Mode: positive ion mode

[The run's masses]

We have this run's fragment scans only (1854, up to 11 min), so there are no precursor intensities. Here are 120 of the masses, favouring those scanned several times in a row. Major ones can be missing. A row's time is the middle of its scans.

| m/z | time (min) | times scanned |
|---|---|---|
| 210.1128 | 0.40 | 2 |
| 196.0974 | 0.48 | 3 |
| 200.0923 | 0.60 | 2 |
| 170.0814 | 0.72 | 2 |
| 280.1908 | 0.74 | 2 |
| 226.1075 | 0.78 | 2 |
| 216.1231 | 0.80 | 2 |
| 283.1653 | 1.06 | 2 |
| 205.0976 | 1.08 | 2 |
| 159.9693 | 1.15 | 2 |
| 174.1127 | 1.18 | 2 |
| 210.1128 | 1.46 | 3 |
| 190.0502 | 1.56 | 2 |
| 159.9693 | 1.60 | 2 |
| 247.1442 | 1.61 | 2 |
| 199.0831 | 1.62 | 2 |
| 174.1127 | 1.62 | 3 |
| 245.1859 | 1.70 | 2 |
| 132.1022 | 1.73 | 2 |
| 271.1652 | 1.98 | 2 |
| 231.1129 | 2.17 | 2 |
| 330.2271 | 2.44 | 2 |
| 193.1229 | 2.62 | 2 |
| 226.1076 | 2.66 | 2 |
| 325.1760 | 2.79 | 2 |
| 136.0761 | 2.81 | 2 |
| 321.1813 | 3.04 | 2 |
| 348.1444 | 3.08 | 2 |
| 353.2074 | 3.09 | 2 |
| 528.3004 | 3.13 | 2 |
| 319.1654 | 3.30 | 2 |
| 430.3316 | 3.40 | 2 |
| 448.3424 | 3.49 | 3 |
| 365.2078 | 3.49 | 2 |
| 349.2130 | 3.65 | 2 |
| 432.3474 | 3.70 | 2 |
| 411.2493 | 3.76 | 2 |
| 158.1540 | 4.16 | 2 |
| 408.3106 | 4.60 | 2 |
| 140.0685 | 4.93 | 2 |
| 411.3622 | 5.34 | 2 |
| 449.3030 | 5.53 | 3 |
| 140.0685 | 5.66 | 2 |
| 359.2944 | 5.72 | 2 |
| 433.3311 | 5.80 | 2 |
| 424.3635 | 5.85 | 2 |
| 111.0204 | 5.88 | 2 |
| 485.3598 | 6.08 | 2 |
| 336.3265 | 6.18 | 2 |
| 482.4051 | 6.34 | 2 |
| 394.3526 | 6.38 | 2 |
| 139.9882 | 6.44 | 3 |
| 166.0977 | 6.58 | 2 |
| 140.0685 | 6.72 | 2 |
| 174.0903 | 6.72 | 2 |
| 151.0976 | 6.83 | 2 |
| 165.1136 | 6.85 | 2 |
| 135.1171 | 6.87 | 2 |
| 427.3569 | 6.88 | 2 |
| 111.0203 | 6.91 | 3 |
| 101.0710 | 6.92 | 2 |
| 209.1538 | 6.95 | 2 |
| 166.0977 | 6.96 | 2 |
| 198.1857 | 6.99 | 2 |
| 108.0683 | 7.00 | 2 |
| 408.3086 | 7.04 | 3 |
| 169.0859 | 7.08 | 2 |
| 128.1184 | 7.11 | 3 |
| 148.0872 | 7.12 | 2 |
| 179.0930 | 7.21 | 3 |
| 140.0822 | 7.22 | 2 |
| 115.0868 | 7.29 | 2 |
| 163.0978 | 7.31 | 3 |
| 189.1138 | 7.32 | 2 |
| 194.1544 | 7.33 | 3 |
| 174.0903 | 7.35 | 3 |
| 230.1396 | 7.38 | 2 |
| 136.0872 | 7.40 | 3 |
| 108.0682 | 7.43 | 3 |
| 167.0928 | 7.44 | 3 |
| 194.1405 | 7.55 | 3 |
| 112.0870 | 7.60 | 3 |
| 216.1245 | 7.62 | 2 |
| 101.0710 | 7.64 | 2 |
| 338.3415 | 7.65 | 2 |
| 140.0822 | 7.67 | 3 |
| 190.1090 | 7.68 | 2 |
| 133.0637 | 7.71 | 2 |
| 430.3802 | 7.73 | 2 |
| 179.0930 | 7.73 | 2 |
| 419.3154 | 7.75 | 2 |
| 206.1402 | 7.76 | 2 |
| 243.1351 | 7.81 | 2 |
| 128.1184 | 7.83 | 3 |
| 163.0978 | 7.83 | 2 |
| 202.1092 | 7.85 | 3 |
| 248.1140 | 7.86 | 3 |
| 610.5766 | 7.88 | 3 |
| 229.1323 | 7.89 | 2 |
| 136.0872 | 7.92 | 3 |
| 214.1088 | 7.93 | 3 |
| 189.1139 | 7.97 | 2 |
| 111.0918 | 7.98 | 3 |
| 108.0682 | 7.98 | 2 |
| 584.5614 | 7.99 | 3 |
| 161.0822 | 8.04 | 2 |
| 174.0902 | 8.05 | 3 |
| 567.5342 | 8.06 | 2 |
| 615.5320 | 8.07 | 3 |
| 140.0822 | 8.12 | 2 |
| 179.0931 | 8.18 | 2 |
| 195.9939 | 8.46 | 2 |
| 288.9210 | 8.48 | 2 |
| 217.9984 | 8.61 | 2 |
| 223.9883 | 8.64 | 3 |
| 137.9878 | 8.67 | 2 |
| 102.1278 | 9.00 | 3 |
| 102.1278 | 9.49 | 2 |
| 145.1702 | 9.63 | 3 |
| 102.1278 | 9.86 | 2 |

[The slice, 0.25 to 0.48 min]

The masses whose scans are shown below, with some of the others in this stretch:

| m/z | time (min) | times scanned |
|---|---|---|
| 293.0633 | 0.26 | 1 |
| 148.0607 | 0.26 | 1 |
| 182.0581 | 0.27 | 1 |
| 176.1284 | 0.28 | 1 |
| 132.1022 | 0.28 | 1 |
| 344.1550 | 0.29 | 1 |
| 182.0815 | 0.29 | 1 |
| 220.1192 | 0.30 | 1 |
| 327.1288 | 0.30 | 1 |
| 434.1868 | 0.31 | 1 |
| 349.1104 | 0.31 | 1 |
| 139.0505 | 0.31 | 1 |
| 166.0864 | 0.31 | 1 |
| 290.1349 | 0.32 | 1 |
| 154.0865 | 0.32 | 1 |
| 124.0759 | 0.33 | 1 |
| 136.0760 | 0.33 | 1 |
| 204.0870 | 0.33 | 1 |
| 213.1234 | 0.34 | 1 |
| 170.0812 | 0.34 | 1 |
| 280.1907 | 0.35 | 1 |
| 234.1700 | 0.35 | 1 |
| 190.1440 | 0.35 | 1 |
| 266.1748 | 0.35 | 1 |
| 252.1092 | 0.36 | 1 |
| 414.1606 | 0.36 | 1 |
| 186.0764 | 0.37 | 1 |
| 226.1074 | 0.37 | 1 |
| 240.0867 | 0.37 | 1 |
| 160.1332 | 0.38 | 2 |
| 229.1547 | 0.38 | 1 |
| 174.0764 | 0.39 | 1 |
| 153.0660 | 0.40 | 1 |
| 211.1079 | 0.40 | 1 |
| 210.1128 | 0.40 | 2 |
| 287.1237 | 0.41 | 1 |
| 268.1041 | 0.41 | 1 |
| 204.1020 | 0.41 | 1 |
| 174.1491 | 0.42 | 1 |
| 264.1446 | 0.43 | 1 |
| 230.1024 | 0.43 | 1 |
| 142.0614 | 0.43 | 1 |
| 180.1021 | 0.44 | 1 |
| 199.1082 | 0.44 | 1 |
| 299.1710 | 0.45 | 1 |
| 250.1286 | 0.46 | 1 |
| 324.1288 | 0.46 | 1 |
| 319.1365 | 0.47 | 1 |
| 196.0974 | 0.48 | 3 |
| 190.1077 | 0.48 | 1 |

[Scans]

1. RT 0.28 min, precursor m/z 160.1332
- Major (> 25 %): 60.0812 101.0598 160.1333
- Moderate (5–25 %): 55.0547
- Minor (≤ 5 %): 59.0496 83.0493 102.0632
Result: Composition C8H18NO2+; not identified further.
Annotated peaks:
55.0547 C4H7+
60.0812 C3H10N+
83.0493 C5H7O+
101.0598 C5H9O2+ loss of C3H9N
160.1333 precursor

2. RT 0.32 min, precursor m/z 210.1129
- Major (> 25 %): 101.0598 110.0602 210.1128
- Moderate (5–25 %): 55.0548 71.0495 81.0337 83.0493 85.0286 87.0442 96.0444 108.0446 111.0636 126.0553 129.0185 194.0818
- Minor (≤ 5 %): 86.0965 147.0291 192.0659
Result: Composition C11H16NO3+; not identified further.
Annotated peaks:
55.0548 C4H7+
71.0495 C4H7O+
81.0337 C5H5O+
83.0493 C5H7O+
85.0286 C4H5O2+
86.0965 C5H12N+
87.0442 C4H7O2+
96.0444 C5H6NO+
101.0598 C5H9O2+
108.0446 C6H6NO+
110.0602 C6H8NO+
126.0553 C6H8NO2+ loss of C5H8O
194.0818 C10H12NO3+ loss of CH4
210.1128 precursor

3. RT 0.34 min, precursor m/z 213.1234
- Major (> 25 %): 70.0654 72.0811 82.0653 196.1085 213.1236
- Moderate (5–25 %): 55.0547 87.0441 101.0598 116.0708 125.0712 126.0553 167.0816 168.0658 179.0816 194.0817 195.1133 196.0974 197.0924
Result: C10H17N2O3+; most likely C10H16N2O3 as [M+H]+. No structure assigned. Class: Carboxylic acids and derivatives.
Annotated peaks:
55.0547 C4H7+
70.0654 C4H8N+
72.0811 C4H10N+
82.0653 C5H8N+
87.0441 C4H7O2+
101.0598 C5H9O2+
116.0708 C5H10NO2+ loss of C5H7NO
125.0712 C6H9N2O+ loss of C4H8O2
126.0553 C6H8NO2+ loss of C4H9NO
167.0816 C8H11N2O2+ loss of C2H6O
168.0658 C8H10NO3+ loss of C2H7N
179.0816 C9H11N2O2+
195.1133 C10H15N2O2+ loss of H2O
196.0974 C10H14NO3+ loss of NH3
197.0924 C9H13N2O3+ loss of CH4
213.1236 precursor

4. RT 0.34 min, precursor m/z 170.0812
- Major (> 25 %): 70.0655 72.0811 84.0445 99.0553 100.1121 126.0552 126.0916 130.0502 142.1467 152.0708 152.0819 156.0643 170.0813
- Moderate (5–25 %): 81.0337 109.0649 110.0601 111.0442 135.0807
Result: Ion formula probably C8H12NO3+.
Annotated peaks:
70.0655 C4H8N+
72.0811 C4H10N+ loss of C4H2O3
81.0337 C5H5O+ loss of C3H7NO2
84.0445 C4H6NO+ loss of C4H6O2
109.0649 C7H9O+ loss of CH3NO2
110.0601 C6H8NO+ loss of C2H4O2
111.0442 C6H7O2+ loss of C2H5NO
126.0552 C6H8NO2+ loss of C2H4O
126.0916 C7H12NO+ loss of CO2
130.0502 C5H8NO3+ loss of C3H4
152.0708 C8H10NO2+ loss of H2O
170.0813 precursor

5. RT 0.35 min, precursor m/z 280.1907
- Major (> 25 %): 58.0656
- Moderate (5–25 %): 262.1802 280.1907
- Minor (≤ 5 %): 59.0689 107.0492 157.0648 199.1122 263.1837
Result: C16H26NO3+; most likely C16H25NO3 as [M+H]+. No structure assigned.
Possible structures for C16H25NO3 [M+H]+ (probability):
Axomadol, COc1cccc(C2(O)CC(O)CCC2CN(C)C)c1, p=0.13
CN(C)CC(c1ccc(O)cc1)C1(O)CCCC(O)C1, p=0.08
CN(C)CC(c1ccc(O)cc1)C1(O)CCC(O)CC1, p=0.04
none of these, p=0.75
Annotated peaks:
58.0656 C3H8N+
107.0492 C7H7O+
262.1802 C16H24NO2+ loss of H2O
280.1907 precursor

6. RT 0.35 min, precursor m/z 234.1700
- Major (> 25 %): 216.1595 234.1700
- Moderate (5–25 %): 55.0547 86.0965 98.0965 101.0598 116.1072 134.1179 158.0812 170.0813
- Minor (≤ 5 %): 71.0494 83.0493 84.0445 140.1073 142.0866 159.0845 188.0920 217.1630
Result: C11H24NO4+; most likely C11H23NO4 as [M+H]+. No structure assigned.
Possible structures for C11H23NO4 [M+H]+ (probability):
CC(O)CN(CCCCC(=O)O)CC(C)O (in silico), p=0.11
none of these, p=0.89
Annotated peaks:
55.0547 C4H7+
71.0494 C4H7O+
83.0493 C5H7O+
84.0445 C4H6NO+
86.0965 C5H12N+
98.0965 C6H12N+
101.0598 C5H9O2+
116.1072 C6H14NO+
134.1179 C6H16NO2+
140.1073 C8H14NO+
216.1595 C11H22NO3+ loss of H2O
234.1700 precursor

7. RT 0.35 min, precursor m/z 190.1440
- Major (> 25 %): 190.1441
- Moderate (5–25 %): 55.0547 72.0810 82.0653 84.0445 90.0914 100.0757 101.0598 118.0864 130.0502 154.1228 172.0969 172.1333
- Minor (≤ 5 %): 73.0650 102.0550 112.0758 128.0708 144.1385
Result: C9H20NO3+; most likely C9H19NO3 as [M+H]+. No structure assigned.
Possible structures for C9H19NO3 [M+H]+ (probability):
CC(O)C(C)NCCCCC(=O)O (in silico), p=0.08
5-(4-hydroxybutylamino)pentanoic acid, O=C(O)CCCCNCCCCO, p=0.07
none of these, p=0.85
Annotated peaks:
55.0547 C4H7+
72.0810 C4H10N+
73.0650 C4H9O+
82.0653 C5H8N+
84.0445 C4H6NO+
90.0914 C4H12NO+
100.0757 C5H10NO+ loss of C4H10O2
101.0598 C5H9O2+ loss of C4H11NO
102.0550 C4H8NO2+ loss of C5H12O
112.0758 C6H10NO+
118.0864 C5H12NO2+ loss of C4H8O
128.0708 C6H10NO2+
144.1385 C8H18NO+ loss of CH2O2
154.1228 C9H16NO+ loss of 2 H2O
172.1333 C9H18NO2+ loss of H2O
190.1441 precursor

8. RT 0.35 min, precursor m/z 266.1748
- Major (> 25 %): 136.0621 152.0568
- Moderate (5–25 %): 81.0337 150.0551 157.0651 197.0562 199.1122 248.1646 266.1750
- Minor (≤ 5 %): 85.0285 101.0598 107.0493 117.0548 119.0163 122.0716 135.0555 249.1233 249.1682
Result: Ion formula probably C15H24NO3+. A better scan would help confirm this. Some main peaks are unassigned, so the spectrum may be mixed.

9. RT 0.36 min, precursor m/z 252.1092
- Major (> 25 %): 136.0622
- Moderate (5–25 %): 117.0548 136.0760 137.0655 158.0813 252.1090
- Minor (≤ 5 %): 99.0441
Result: C10H13N5O3, [M+H]+: Deoxyadenosine or an isomer (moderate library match). Nc1ncnc2c1ncn2C1CC(O)C(CO)O1 Ambiguous: 5'-deoxyadenosine (CC1OC(n2cnc3c(N)ncnc32)C(O)C1O) fits too.
Annotated peaks:
99.0441 C5H7O2+
117.0548 C5H9O3+
136.0622 C5H6N5+
252.1090 precursor

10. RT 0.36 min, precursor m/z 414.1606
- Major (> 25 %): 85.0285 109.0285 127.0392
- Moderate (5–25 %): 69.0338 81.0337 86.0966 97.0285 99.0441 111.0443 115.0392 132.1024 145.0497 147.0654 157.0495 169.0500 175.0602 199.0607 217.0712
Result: C15H28NO12+; most likely C15H24O12 as [M+NH4]+. No structure assigned.
Annotated peaks:
69.0338 C4H5O+
81.0337 C5H5O+
85.0285 C4H5O2+
97.0285 C5H5O2+
99.0441 C5H7O2+
109.0285 C6H5O2+
111.0443 C6H7O2+
115.0392 C5H7O3+
127.0392 C6H7O3+
145.0497 C6H9O4+
147.0654 C6H11O4+
157.0495 C7H9O4+
169.0500 C8H9O4+
175.0602 C7H11O5+
199.0607 C9H11O5+
217.0712 C9H13O6+

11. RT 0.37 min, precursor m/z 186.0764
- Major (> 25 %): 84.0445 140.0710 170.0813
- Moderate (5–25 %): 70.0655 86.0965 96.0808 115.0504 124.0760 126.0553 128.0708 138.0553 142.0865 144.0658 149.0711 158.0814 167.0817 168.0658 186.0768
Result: Composition C8H12NO4+; not identified further.
Annotated peaks:
70.0655 C4H8N+
84.0445 C4H6NO+
86.0965 C5H12N+ loss of C3O4
96.0808 C6H10N+ loss of C2H2O4
124.0760 C7H10NO+ loss of CH2O3
126.0553 C6H8NO2+ loss of C2H4O2
128.0708 C6H10NO2+ loss of C2H2O2
138.0553 C7H8NO2+ loss of CH4O2
140.0710 C7H10NO2+ loss of CH2O2
142.0865 C7H12NO2+ loss of CO2
144.0658 C6H10NO3+ loss of C2H2O
158.0814 C7H12NO3+ loss of CO
168.0658 C8H10NO3+ loss of H2O
186.0768 precursor

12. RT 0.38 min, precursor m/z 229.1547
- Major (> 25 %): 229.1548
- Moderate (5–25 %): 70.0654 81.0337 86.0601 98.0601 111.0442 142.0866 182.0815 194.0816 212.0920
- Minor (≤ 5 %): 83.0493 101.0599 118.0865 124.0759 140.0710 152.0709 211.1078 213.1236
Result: Composition C11H21N2O3+; not identified further. A better scan would help confirm this.
Annotated peaks:
70.0654 C4H8N+
81.0337 C5H5O+
83.0493 C5H7O+
86.0601 C4H8NO+
98.0601 C5H8NO+
101.0599 C5H9O2+
111.0442 C6H7O2+
118.0865 C5H12NO2+
124.0759 C7H10NO+
140.0710 C7H10NO2+ loss of C4H11NO
142.0866 C7H12NO2+ loss of C4H9NO
152.0709 C8H10NO2+
213.1236 C10H17N2O3+ loss of CH4
229.1548 precursor

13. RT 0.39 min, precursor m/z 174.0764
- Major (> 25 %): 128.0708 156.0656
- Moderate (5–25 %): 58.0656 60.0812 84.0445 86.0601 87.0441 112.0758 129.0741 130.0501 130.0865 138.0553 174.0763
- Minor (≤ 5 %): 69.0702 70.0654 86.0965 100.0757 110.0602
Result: C7H12NO4+; most likely C7H11NO4 as [M+H]+. No structure assigned.
Annotated peaks:
58.0656 C3H8N+
60.0812 C3H10N+
69.0702 C5H9+
84.0445 C4H6NO+ loss of C3H6O3
86.0601 C4H8NO+ loss of C3H4O3
86.0965 C5H12N+ loss of C2O4
87.0441 C4H7O2+ loss of C3H5NO2
100.0757 C5H10NO+ loss of C2H2O3
112.0758 C6H10NO+ loss of CH2O3
128.0708 C6H10NO2+ loss of CH2O2
130.0501 C5H8NO3+ loss of C2H4O
130.0865 C6H12NO2+ loss of CO2
138.0553 C7H8NO2+ loss of 2 H2O
156.0656 C7H10NO3+ loss of H2O
174.0763 precursor

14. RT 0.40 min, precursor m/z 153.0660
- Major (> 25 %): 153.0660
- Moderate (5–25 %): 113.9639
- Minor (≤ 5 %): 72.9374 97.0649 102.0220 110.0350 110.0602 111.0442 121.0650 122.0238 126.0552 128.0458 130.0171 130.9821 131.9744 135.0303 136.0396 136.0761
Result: Composition C7H9N2O2+; not identified further.

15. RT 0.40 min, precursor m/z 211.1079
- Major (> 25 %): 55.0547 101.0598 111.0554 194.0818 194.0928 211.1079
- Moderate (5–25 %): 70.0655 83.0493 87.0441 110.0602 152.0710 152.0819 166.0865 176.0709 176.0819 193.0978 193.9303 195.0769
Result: Ion formula probably C10H15N2O3+.
Annotated peaks:
55.0547 C4H7+
70.0655 C4H8N+
83.0493 C5H7O+
87.0441 C4H7O2+
101.0598 C5H9O2+
110.0602 C6H8NO+
111.0554 C5H7N2O+
152.0710 C8H10NO2+ loss of C2H5NO
166.0865 C9H12NO2+ loss of CH3NO
176.0709 C10H10NO2+ loss of H2O + NH3
193.0978 C10H13N2O2+ loss of H2O
194.0818 C10H12NO3+ loss of NH3
195.0769 C9H11N2O3+ loss of CH4
211.1079 precursor

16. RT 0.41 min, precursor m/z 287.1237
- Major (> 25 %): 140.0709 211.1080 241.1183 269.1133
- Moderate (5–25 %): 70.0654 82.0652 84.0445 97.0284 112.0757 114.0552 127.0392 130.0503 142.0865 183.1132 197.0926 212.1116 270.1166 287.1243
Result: C12H19N2O6+; most likely C12H18N2O6 as [M+H]+. No structure assigned.
Annotated peaks:
70.0654 C4H8N+
82.0652 C5H8N+
84.0445 C4H6NO+
97.0284 C5H5O2+
112.0757 C6H10NO+
114.0552 C5H8NO2+
127.0392 C6H7O3+
130.0503 C5H8NO3+
140.0709 C7H10NO2+
142.0865 C7H12NO2+
183.1132 C9H15N2O2+
197.0926 C9H13N2O3+ loss of C3H6O3
211.1080 C10H15N2O3+ loss of C2H4O3
241.1183 C11H17N2O4+ loss of CH2O2
269.1133 C12H17N2O5+ loss of H2O
287.1243 precursor

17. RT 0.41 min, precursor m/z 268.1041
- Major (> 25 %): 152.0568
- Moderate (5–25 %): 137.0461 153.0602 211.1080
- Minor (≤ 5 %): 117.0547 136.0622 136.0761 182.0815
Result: C10H14N5O4+; most likely C10H13N5O4 as [M+H]+. No structure assigned. Class: Purine nucleosides.
Possible structures for C10H13N5O4 [M+H]+ (probability):
2'-Deoxyguanosine, N=c1nc(O)c2ncn(C3CC(O)C(CO)O3)c2[nH]1, p=0.22
O=c1[nH]c(NC2CC(O)C(CO)O2)nc2nc[nH]c12, p=0.06
none of these, p=0.72
Annotated peaks:
137.0461 C5H5N4O+
152.0568 C5H6N5O+

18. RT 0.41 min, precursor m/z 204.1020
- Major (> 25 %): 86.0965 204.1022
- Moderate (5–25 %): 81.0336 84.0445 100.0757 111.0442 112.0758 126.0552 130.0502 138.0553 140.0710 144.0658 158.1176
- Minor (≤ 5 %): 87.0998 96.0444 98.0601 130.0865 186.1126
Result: Ion formula probably C12H14NO2+. A better scan would help confirm this.
Annotated peaks:
81.0336 C5H5O+
84.0445 C4H6NO+
96.0444 C5H6NO+
98.0601 C5H8NO+
100.0757 C5H10NO+
111.0442 C6H7O2+ loss of C6H7N
112.0758 C6H10NO+ loss of C6H4O
126.0552 C6H8NO2+ loss of C6H6
138.0553 C7H8NO2+ loss of C5H6
140.0710 C7H10NO2+ loss of C5H4
204.1022 precursor

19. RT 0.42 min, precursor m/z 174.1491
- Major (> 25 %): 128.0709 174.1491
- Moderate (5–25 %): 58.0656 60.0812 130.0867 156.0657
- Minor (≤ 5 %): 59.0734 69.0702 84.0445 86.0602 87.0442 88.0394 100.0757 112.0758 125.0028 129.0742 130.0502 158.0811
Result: Composition C9H20NO2+; not identified further.
Annotated peaks:
58.0656 C3H8N+
60.0812 C3H10N+
69.0702 C5H9+
84.0445 C4H6NO+
86.0602 C4H8NO+ loss of C5H12O
87.0442 C4H7O2+ loss of C5H13N
88.0394 C3H6NO2+ loss of C6H14
100.0757 C5H10NO+ loss of C4H10O
112.0758 C6H10NO+
130.0867 C6H12NO2+ loss of C3H8
174.1491 precursor

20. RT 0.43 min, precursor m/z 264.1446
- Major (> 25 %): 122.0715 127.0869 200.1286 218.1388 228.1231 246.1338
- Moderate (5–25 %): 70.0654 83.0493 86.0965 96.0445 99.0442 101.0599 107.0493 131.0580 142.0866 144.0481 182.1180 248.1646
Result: C11H22NO6+; most likely C11H21NO6 as [M+H]+. No structure assigned.
Possible structures for C11H21NO6 [M+H]+ (probability):
CC(C)CC(NCC(=O)C(O)C(O)CO)C(=O)O, p=0.13
none of these, p=0.87
Annotated peaks:
70.0654 C4H8N+
83.0493 C5H7O+
86.0965 C5H12N+
96.0445 C5H6NO+
99.0442 C5H7O2+
101.0599 C5H9O2+
107.0493 C7H7O+
142.0866 C7H12NO2+
182.1180 C10H16NO2+
200.1286 C10H18NO3+ loss of CH2O2 + H2O
218.1388 C10H20NO4+ loss of CH2O2
228.1231 C11H18NO4+ loss of 2 H2O
246.1338 C11H20NO5+ loss of H2O

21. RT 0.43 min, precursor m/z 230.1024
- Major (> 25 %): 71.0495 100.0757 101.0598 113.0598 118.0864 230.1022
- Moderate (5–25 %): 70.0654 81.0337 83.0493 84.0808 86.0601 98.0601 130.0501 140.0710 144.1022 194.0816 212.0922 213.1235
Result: Composition C10H16NO5+; not identified further.
Annotated peaks:
70.0654 C4H8N+
71.0495 C4H7O+
81.0337 C5H5O+
83.0493 C5H7O+
84.0808 C5H10N+
86.0601 C4H8NO+
98.0601 C5H8NO+
100.0757 C5H10NO+
101.0598 C5H9O2+
113.0598 C6H9O2+
118.0864 C5H12NO2+
130.0501 C5H8NO3+
140.0710 C7H10NO2+ loss of C3H6O3
144.1022 C7H14NO2+ loss of C3H2O3
194.0816 C10H12NO3+ loss of 2 H2O
212.0922 C10H14NO4+ loss of H2O
230.1022 precursor

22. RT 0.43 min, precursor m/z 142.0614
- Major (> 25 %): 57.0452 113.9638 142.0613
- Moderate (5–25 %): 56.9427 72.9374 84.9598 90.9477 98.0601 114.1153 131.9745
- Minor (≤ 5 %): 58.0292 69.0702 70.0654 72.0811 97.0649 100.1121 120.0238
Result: By mass alone: 98.0601 C5H8NO+, 97.0649 C6H9O+, 70.0654 C4H8N+, 69.0702 C5H9+, 58.0292 C2H4NO+, 57.0452 C2H5N2+.

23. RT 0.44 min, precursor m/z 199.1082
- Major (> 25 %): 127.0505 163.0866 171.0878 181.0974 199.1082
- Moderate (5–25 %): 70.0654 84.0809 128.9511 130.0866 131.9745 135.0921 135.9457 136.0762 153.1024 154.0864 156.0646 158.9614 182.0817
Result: C9H15N2O3+; most likely C9H14N2O3 as [M+H]+. No structure assigned.
Possible structures for C9H14N2O3 [M+H]+ (probability):
2-Methyl-3-(2',3',4'-trihydroxybutyl)pyrazine, Cc1nccnc1CC(O)C(O)CO, p=0.08
4-(6-methylpyrazin-2-yl)butane-1,2,3-triol, Cc1cncc(CC(O)C(O)CO)n1, p=0.04
none of these, p=0.88
Annotated peaks:
70.0654 C4H8N+
84.0809 C5H10N+
127.0505 C5H7N2O2+ loss of C4H8O
130.0866 C6H12NO2+ loss of C3H3NO
135.0921 C8H11N2+ loss of CH2O2 + H2O
136.0762 C8H10NO+ loss of CH5NO2
153.1024 C8H13N2O+ loss of CH2O2
154.0864 C8H12NO2+ loss of CH3NO
163.0866 C9H11N2O+ loss of 2 H2O
181.0974 C9H13N2O2+ loss of H2O
182.0817 C9H12NO3+ loss of NH3
199.1082 precursor

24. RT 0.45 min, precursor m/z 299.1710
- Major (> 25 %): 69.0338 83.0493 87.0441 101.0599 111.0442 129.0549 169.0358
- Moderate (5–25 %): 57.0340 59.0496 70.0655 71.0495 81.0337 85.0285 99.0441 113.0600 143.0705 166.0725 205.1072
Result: By mass alone: 99.0441 C5H7O2+, 87.0441 C4H7O2+, 85.0285 C4H5O2+, 83.0493 C5H7O+, 81.0337 C5H5O+, 71.0495 C4H7O+, 70.0655 C4H8N+, 69.0338 C4H5O+, 59.0496 C3H7O+, 57.0340 C3H5O+.

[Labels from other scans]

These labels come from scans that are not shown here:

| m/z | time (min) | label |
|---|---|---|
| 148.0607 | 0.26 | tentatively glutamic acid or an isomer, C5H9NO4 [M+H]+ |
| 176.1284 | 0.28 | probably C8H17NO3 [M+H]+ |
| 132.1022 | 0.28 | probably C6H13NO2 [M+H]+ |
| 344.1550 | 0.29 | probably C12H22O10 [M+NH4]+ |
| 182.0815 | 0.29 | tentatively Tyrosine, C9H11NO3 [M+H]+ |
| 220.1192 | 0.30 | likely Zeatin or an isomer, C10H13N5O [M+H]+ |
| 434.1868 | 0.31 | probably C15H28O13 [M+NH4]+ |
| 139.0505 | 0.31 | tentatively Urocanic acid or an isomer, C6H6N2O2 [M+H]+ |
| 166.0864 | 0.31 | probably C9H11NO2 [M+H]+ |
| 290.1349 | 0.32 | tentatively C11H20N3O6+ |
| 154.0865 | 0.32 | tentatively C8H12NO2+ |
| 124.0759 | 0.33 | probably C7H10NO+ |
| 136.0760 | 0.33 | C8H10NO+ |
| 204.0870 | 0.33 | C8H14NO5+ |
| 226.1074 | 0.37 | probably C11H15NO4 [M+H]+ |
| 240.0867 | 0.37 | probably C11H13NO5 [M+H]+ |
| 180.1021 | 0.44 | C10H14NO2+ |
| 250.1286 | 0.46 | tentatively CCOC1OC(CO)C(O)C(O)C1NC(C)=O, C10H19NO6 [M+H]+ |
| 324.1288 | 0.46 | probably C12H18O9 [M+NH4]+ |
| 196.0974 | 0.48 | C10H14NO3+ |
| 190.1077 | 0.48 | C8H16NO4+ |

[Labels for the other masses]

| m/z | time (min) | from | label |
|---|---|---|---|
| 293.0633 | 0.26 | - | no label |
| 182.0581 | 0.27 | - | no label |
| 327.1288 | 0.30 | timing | probably [M+H]+ of the molecule that gives 344.1550 (C12H22O10) |
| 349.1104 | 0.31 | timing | probably [M+Na]+ of the molecule that gives 344.1550 (C12H22O10) |
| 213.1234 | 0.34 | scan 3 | probably C10H16N2O3 [M+H]+ |
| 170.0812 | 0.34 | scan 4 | tentatively C8H12NO3+ |
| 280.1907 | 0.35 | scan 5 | probably C16H25NO3 [M+H]+ |
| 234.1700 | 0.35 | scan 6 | probably C11H23NO4 [M+H]+ |
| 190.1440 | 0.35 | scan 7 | probably C9H19NO3 [M+H]+ |
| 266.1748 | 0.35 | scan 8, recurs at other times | tentatively C15H24NO3+ (the spectrum may be mixed) (perhaps background, or a peak's tail) |
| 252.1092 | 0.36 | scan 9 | tentatively Deoxyadenosine or an isomer, C10H13N5O3 [M+H]+ |
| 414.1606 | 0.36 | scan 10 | probably C15H24O12 [M+NH4]+ |
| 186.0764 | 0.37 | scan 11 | C8H12NO4+ |
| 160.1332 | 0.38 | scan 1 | C8H18NO2+ |
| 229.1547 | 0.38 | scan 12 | probably C11H21N2O3+ |
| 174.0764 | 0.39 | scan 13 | probably C7H11NO4 [M+H]+ |
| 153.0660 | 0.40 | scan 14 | probably C7H9N2O2+ |
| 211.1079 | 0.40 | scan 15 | tentatively C10H15N2O3+ |
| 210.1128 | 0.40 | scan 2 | C11H16NO3+ |
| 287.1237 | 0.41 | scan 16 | probably C12H18N2O6 [M+H]+ |
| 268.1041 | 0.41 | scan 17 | probably C10H13N5O4 [M+H]+ |
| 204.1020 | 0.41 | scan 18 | tentatively C12H14NO2+ |
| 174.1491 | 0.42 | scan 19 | C9H20NO2+ |
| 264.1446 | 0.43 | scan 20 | probably C11H21NO6 [M+H]+ |
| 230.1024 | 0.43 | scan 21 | C10H16NO5+ |
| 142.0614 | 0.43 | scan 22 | no label |
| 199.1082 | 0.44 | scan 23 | probably C9H14N2O3 [M+H]+ |
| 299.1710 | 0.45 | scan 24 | no label |
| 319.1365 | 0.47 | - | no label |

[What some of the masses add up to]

- At 0.29 min, 3 masses probably come from one molecule, C12H22O10: 344.1550 [M+NH4]+, 327.1288 [M+H]+ and 349.1104 [M+Na]+.